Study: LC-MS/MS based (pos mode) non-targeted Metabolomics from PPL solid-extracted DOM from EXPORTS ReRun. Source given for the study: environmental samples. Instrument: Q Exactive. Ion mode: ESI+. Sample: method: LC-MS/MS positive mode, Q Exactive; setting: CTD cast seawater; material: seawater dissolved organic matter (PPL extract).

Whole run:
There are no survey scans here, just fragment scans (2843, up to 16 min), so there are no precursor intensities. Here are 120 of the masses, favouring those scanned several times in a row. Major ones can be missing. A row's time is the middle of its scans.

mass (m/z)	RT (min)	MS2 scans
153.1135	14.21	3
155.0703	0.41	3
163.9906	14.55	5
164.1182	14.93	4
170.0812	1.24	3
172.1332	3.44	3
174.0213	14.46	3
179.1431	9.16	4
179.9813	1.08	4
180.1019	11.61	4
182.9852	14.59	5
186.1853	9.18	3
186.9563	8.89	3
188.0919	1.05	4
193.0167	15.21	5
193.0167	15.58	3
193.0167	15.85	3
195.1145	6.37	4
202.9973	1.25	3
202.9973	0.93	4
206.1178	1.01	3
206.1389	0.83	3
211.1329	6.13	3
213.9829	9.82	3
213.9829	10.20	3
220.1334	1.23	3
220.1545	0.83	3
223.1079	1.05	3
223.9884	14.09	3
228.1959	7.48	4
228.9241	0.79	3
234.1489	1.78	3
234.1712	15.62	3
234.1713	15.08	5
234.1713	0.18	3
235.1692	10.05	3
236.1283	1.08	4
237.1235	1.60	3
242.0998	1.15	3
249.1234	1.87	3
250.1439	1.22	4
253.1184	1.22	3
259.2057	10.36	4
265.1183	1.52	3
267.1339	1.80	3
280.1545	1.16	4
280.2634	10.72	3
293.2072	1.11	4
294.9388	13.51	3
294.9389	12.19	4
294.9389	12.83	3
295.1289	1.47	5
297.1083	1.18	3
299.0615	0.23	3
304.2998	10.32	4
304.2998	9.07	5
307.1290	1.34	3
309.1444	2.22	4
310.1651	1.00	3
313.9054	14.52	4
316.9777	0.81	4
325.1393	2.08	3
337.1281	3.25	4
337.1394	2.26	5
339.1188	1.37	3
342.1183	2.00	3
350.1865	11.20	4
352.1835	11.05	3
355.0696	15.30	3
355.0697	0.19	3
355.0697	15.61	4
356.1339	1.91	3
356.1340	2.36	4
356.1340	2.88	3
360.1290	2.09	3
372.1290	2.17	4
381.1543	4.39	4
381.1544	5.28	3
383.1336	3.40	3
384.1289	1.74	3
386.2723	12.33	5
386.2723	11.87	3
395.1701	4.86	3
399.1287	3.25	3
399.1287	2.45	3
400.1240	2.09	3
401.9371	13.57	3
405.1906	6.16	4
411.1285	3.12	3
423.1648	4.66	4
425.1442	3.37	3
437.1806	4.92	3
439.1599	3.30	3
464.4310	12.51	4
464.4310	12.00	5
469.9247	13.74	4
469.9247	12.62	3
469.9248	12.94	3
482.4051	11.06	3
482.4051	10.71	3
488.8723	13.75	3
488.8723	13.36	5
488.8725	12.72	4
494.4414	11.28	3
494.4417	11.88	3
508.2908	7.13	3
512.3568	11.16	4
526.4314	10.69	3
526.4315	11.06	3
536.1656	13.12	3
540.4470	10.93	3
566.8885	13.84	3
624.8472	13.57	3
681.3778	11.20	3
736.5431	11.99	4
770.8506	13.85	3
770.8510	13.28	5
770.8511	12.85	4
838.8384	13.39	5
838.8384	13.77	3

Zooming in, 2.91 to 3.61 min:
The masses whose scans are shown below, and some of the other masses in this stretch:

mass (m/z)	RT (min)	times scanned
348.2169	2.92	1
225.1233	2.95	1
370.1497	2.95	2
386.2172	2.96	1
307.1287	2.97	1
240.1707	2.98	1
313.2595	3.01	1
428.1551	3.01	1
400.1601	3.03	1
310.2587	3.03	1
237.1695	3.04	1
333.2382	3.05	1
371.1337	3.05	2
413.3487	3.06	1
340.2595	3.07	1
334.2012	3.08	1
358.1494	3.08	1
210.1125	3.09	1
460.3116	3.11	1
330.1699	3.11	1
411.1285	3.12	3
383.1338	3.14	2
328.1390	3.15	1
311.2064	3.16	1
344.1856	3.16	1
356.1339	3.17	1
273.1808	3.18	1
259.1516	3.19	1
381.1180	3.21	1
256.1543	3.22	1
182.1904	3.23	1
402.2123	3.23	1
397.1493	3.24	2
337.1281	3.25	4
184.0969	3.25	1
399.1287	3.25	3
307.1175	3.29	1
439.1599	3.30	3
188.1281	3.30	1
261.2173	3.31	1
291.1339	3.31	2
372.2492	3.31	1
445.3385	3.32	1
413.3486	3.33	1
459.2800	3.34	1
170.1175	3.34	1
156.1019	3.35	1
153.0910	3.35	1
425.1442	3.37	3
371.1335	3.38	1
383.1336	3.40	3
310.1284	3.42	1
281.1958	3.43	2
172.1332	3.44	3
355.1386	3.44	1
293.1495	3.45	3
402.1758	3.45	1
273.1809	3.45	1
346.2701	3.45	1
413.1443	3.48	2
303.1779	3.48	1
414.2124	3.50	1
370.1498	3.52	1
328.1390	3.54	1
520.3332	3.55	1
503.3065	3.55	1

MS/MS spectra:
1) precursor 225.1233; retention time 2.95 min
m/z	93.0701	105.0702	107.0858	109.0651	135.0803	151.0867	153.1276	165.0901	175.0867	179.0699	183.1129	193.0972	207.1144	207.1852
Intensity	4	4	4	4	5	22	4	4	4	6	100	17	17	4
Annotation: Ion C11H17N2O3+, likely [M+H]+ of C11H16N2O3; structure open.
Peak assignments: 105.0702: C8H9+; 109.0651: C7H9O+; 135.0803: C9H11O+; 151.0867: C8H11N2O+; 175.0867: C10H11N2O+; 179.0699: C10H11O3+; 183.1129: C9H15N2O2+; 193.0972: C10H13N2O2+; 207.1144: C11H15N2O2+

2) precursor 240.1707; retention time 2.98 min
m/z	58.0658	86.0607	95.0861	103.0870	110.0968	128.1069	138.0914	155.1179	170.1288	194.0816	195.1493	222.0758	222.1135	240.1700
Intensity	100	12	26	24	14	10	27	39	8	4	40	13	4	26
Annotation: Composition C12H22N3O2+; not identified further.
Peak assignments: 58.0658: C3H8N+; 86.0607: C4H8NO+; 95.0861: C7H11+; 103.0870: C4H11N2O+; 110.0968: C7H12N+; 128.1069: C7H14NO+; 138.0914: C8H12NO+; 155.1179: C8H15N2O+; 170.1288: C8H16N3O+; 195.1493: C11H19N2O+; 240.1700: precursor

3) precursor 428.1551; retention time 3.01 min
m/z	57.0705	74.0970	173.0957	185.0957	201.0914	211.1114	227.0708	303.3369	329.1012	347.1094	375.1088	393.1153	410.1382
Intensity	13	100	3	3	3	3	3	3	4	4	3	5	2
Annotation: Tentative composition C19H26NO10+. This ion alone may not settle the call.
Peak assignments: 57.0705: C4H9+

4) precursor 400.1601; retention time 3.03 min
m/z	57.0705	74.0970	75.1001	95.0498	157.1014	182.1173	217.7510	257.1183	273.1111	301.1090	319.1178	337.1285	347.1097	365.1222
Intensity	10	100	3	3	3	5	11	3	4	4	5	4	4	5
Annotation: Tentative composition C18H26NO9+.
Peak assignments: 57.0705: C4H9+; 74.0970: C4H12N+; 182.1173: C10H16NO2+; 319.1178: C17H19O6+

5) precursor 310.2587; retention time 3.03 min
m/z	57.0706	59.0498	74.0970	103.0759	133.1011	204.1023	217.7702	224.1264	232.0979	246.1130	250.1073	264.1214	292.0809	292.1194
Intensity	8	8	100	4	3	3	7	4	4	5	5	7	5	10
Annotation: Fragments with one fitting formula: 74.0970 C4H12N+, 59.0498 C3H7O+.

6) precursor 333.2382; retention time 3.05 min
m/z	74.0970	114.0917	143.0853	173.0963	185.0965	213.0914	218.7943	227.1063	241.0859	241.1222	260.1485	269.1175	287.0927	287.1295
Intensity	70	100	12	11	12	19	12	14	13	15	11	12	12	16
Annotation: Tentative composition C16H33N2O5+. This scan alone may not settle the call.

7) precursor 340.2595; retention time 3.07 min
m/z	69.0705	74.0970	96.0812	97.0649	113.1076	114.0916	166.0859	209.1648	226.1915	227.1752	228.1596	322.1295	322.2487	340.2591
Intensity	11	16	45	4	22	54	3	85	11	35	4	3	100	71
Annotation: Composition C18H34N3O3+; not identified further. Class: Lactams.
Peak assignments: 69.0705: C5H9+; 74.0970: C4H12N+; 96.0812: C6H10N+; 113.1076: C6H13N2+; 114.0916: C6H12NO+; 209.1648: C12H21N2O+; 226.1915: C12H24N3O+; 227.1752: C12H23N2O2+; 340.2591: precursor

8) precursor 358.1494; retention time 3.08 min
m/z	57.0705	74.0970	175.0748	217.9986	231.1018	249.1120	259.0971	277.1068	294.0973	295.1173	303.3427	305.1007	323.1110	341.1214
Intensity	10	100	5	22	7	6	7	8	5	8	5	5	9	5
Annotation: Tentative composition C16H24NO8+.
Peak assignments: 57.0705: C4H9+; 231.1018: C14H15O3+; 249.1120: C14H17O4+; 259.0971: C15H15O4+; 294.0973: C14H16NO6+

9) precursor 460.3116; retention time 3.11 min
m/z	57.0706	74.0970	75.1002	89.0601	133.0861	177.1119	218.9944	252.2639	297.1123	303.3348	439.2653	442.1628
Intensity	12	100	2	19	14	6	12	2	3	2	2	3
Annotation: Fragments with one fitting formula: 133.0861 C6H13O3+, 89.0601 C4H9O2+, 74.0970 C4H12N+.

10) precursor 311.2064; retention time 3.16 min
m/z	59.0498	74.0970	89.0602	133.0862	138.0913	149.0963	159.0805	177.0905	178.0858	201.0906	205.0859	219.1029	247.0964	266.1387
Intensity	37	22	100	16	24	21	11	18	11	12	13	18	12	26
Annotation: Tentative composition C14H31O7+.
Structure candidates for C14H30O7 [M+H]+, most likely first: 5% COCCOCCOCCOCCOCCOCCOC; 3% CC(CO)OCC(C)OCCOCCOCCOCCO (in silico); 3% CC(O)COC(C)COCCOCCOCCOCCO (in silico); 89% none of these
Peak assignments: 59.0498: C3H7O+; 89.0602: C4H9O2+; 133.0862: C6H13O3+; 149.0963: C10H13O+; 159.0805: C11H11O+

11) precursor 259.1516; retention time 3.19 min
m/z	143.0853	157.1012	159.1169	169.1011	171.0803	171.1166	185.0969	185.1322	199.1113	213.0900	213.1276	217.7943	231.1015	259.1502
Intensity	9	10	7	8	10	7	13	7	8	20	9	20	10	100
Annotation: Fragments with one fitting formula: 159.1169 C12H15+, 157.1012 C12H13+.

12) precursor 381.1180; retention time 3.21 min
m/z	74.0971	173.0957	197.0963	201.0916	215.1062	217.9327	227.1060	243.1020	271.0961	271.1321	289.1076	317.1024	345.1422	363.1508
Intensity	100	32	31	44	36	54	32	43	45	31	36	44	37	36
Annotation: Tentative composition C18H21O9+. This ion alone may not settle the call.

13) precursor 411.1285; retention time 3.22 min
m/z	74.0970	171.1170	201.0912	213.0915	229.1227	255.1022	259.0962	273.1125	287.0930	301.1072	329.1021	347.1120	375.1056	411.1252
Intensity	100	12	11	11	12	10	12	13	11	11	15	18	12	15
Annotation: Tentative composition C19H23O10+.

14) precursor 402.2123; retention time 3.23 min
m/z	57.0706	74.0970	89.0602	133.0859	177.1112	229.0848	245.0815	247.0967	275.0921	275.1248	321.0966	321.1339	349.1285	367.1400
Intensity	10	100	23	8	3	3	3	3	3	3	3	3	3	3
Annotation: Ranked ion formulas (unconfirmed): C19H32NO8+ 0.56. If C19H32NO8+: fragment formulas: 133.0859 C6H13O3+, 89.0602 C4H9O2+, 57.0706 C4H9+.

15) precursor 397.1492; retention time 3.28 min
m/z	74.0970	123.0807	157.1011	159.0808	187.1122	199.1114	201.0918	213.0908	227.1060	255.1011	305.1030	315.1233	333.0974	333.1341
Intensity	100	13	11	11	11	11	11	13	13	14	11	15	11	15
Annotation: Ion C19H25O9+, likely [M+H]+ of C19H24O9; structure open.
Peak assignments: 123.0807: C8H11O+; 157.1011: C12H13+; 159.0808: C11H11O+; 187.1122: C13H15O+; 199.1114: C14H15O+; 201.0918: C13H13O2+; 213.0908: C14H13O2+; 305.1030: C16H17O6+; 315.1233: C18H19O5+; 333.0974: C17H17O7+; 333.1341: C18H21O6+

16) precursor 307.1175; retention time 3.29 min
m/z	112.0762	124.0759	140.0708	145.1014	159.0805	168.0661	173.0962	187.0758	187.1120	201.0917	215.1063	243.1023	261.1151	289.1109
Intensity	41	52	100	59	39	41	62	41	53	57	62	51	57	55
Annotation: Precursor loses CH2O2 + H2O to 243.1023. Fragments with one fitting formula: 173.0962 C12H13O+, 168.0661 C8H10NO3+, 159.0805 C11H11O+, 145.1014 C11H13+, 140.0708 C7H10NO2+, 124.0759 C7H10NO+, 112.0762 C6H10NO+.

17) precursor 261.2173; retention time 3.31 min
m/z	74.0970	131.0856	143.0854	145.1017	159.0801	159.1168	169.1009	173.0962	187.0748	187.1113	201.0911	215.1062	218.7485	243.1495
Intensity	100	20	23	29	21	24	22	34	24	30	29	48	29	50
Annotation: Fragments with one fitting formula: 74.0970 C4H12N+.

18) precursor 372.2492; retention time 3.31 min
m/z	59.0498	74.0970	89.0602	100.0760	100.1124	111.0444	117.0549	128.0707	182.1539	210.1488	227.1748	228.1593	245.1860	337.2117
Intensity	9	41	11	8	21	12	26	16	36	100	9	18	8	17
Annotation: Ion C18H34N3O5+, likely [M+H]+ of C18H33N3O5; structure open.
Peak assignments: 59.0498: C3H7O+; 74.0970: C4H12N+; 100.0760: C5H10NO+; 100.1124: C6H14N+; 111.0444: C6H7O2+; 117.0549: C5H9O3+; 128.0707: C6H10NO2+; 182.1539: C11H20NO+; 210.1488: C12H20NO2+; 228.1593: C12H22NO3+; 245.1860: C12H25N2O3+

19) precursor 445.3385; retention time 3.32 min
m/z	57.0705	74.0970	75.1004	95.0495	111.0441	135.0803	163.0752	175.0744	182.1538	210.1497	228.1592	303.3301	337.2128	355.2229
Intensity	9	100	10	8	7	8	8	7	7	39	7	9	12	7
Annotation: Fragments with one fitting formula: 111.0441 C6H7O2+, 95.0495 C6H7O+, 74.0970 C4H12N+, 57.0705 C4H9+. Ranked ion formulas (unconfirmed): C22H45N4O5+ 0.09.

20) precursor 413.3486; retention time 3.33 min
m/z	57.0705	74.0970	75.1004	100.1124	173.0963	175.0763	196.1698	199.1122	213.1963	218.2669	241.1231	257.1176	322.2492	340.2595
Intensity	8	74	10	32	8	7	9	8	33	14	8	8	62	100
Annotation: Tentative composition C22H45N4O3+.

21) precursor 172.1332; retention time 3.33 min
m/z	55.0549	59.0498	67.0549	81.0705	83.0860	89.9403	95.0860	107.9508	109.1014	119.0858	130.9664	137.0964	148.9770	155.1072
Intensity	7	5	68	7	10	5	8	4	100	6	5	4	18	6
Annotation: Ion C9H18NO2+, likely [M+NH4]+ of C9H14O2; structure open.
Peak assignments: 55.0549: C4H7+; 59.0498: C3H7O+; 67.0549: C5H7+; 81.0705: C6H9+; 83.0860: C6H11+; 95.0860: C7H11+; 109.1014: C8H13+; 119.0858: C9H11+; 155.1072: C9H15O2+

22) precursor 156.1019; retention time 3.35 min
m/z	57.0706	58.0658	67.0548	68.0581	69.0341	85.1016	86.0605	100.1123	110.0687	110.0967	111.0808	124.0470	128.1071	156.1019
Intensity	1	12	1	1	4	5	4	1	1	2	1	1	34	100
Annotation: Ion C8H14NO2+, likely [M+H]+ of C8H13NO2; structure open.
Structure candidates for C8H13NO2 [M+H]+, most likely first: 12% 3,3,4,4-tetramethylpyrrolidine-2,5-dione, CC1(C)C(=O)NC(=O)C1(C)C; 3% 3-methyl-4-propan-2-ylpyrrolidine-2,5-dione, CC(C)C1C(=O)NC(=O)C1C; 85% none of these
Peak assignments: 58.0658: C3H8N+; 69.0341: C4H5O+; 85.1016: C6H13+; 86.0605: C4H8NO+; 110.0967: C7H12N+; 128.1071: C7H14NO+; 156.1019: precursor

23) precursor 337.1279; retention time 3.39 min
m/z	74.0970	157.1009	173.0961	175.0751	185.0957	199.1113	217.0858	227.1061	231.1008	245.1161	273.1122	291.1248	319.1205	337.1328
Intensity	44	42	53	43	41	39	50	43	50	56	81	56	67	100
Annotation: Ion C17H21O7+, likely [M+H]+ of C17H20O7; structure open.
Peak assignments: 157.1009: C12H13+; 173.0961: C12H13O+; 175.0751: C11H11O2+; 185.0957: C13H13O+; 217.0858: C13H13O3+; 273.1122: C16H17O4+; 337.1328: precursor

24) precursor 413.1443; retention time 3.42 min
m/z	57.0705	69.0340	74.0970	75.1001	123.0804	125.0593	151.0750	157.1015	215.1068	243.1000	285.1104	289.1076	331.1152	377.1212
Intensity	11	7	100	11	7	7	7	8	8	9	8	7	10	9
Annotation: Composition C19H25O10+; not identified further. This scan alone may not settle the call. Some main peaks are unassigned, so the spectrum may be mixed.

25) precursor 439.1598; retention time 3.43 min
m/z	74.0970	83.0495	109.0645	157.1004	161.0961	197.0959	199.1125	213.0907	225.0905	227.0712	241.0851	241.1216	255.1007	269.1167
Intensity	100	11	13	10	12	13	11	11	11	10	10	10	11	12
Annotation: Tentative composition C21H27O10+. This scan alone may not settle the call.

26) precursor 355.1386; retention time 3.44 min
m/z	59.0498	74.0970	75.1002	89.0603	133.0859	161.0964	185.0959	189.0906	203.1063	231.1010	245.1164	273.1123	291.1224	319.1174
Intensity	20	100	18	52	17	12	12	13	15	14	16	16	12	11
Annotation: Ion C17H23O8+, likely [M+H]+ of C17H22O8; structure open.

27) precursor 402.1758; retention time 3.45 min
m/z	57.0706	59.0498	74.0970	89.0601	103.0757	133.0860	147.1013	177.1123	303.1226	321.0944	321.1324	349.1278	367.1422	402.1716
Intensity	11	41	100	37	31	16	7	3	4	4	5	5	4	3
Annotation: Tentative composition C18H28NO9+. This scan alone may not settle the call.
Peak assignments: 57.0706: C4H9+; 59.0498: C3H7O+; 89.0601: C4H9O2+; 103.0757: C5H11O2+; 133.0860: C6H13O3+; 147.1013: C7H15O3+

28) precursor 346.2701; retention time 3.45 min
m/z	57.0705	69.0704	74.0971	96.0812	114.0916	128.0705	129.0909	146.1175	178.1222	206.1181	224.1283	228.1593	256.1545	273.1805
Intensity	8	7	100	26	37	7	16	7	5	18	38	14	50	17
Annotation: Tentative composition C17H36N3O4+. This scan alone may not settle the call.
Peak assignments: 57.0705: C4H9+; 69.0704: C5H9+; 74.0971: C4H12N+; 96.0812: C6H10N+; 114.0916: C6H12NO+; 128.0705: C6H10NO2+; 129.0909: C7H13O2+; 146.1175: C7H16NO2+; 228.1593: C12H22NO3+

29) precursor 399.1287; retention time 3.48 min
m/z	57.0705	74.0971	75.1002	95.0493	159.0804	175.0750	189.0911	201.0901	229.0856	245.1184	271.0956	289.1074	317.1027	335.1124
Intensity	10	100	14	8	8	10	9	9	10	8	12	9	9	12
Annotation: Tentative composition C18H23O10+. This scan alone may not settle the call. Some main peaks are unassigned, so the spectrum may be mixed.

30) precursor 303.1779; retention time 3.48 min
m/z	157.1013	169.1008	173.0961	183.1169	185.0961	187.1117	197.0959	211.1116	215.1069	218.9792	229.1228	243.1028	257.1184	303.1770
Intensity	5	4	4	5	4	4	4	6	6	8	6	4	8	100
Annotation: Composition C13H28NaO6+; not identified further. This ion alone may not settle the call.

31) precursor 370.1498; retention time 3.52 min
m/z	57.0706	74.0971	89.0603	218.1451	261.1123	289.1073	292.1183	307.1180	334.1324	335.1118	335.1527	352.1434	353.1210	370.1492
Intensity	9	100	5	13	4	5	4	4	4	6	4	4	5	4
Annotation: Tentative composition C17H24NO8+.
Peak assignments: 57.0706: C4H9+; 74.0971: C4H12N+; 89.0603: C4H9O2+; 261.1123: C15H17O4+; 289.1073: C16H17O5+; 307.1180: C16H19O6+; 370.1492: precursor

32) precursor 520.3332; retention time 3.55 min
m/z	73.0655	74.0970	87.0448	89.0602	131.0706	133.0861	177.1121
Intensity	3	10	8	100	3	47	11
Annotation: Composition C22H50NO12+; not identified further.
Peak assignments: 87.0448: C4H7O2+; 89.0602: C4H9O2+; 133.0861: C6H13O3+; 177.1121: C8H17O4+

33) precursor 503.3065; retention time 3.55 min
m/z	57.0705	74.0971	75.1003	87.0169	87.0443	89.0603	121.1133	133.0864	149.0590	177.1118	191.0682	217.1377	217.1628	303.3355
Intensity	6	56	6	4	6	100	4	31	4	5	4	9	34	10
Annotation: [M+H]+ of C22H46O12; best candidate, uncertain: undecaethylene glycol, OCCOCCOCCOCCOCCOCCOCCOCCOCCOCCOCCO. This ion alone may not settle the call.
Peak assignments: 57.0705: C4H9+; 87.0443: C4H7O2+; 89.0603: C4H9O2+; 133.0864: C6H13O3+; 177.1118: C8H17O4+

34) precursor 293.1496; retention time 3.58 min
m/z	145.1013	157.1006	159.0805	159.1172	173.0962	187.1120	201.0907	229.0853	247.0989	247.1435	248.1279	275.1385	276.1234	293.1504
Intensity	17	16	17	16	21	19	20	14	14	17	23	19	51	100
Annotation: Tentative composition C15H21N2O4+. This scan alone may not settle the call.
Peak assignments: 145.1013: C11H13+; 159.0805: C11H11O+; 159.1172: C12H15+; 173.0962: C12H13O+; 187.1120: C13H15O+; 201.0907: C13H13O2+; 276.1234: C15H18NO4+; 293.1504: precursor

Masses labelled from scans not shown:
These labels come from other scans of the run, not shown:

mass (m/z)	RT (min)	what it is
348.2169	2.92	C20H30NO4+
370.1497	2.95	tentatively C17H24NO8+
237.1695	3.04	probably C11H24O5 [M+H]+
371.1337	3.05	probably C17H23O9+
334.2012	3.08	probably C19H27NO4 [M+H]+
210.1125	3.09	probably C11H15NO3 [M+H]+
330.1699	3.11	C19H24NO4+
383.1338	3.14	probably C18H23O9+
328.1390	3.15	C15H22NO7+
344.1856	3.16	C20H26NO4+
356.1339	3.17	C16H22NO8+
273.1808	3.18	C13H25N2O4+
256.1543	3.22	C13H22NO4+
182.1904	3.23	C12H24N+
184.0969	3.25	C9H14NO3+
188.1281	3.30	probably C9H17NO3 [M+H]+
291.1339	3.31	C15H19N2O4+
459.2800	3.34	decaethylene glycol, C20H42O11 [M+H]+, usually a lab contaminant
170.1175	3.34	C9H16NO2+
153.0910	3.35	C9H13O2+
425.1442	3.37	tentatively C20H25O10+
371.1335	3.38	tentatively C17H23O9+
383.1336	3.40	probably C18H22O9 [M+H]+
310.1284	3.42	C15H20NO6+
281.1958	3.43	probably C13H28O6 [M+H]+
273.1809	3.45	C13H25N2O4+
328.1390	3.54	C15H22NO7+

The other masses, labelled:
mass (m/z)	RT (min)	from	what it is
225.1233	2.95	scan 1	probably C11H16N2O3 [M+H]+
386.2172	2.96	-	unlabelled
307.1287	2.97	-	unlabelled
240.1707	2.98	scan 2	C12H22N3O2+
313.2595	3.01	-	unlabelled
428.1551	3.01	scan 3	tentatively C19H26NO10+
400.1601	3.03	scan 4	tentatively C18H26NO9+
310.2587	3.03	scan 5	unlabelled
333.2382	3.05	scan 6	tentatively C16H33N2O5+
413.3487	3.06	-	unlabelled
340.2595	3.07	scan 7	C18H34N3O3+
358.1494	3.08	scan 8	tentatively C16H24NO8+
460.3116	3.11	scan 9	unlabelled
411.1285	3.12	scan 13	tentatively C19H23O10+
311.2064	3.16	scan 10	tentatively C14H31O7+
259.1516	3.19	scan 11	unlabelled
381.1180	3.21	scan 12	tentatively C18H21O9+
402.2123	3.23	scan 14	unlabelled
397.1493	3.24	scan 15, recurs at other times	probably C19H24O9 [M+H]+ (perhaps background, or a peak's tail)
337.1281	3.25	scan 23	probably C17H20O7 [M+H]+
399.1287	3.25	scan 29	tentatively C18H23O10+ (the spectrum may be mixed)
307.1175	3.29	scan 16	unlabelled
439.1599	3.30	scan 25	tentatively C21H27O10+
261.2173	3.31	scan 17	unlabelled
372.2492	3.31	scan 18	probably C18H33N3O5 [M+H]+
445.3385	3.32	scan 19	unlabelled
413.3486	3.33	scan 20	tentatively C22H45N4O3+
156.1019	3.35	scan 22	probably C8H13NO2 [M+H]+
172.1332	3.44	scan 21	probably C9H14O2 [M+NH4]+
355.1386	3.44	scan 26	probably C17H22O8 [M+H]+
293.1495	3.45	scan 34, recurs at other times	tentatively C15H21N2O4+ (perhaps background, or a peak's tail)
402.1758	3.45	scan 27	tentatively C18H28NO9+
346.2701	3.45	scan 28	tentatively C17H36N3O4+
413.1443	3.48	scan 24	probably C19H25O10+ (the spectrum may be mixed)
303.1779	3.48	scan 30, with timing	probably [M+Na]+ of the molecule that gives 281.1958 (C13H28O6)
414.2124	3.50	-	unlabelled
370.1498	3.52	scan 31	tentatively C17H24NO8+
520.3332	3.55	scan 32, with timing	probably [M+NH4]+ of the molecule that gives 503.3065 (tentatively undecaethylene glycol), usually a lab contaminant
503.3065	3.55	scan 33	tentatively undecaethylene glycol, C22H46O12 [M+H]+, usually a lab contaminant

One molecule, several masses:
- At 3.43 min, 2 masses probably come from one molecule, C13H28O6: 281.1958 [M+H]+ and 303.1779 [M+Na]+.
- At 3.55 min, 2 masses probably come from one molecule, tentatively undecaethylene glycol (C22H46O12), usually a lab contaminant: 503.3065 [M+H]+ and 520.3332 [M+NH4]+.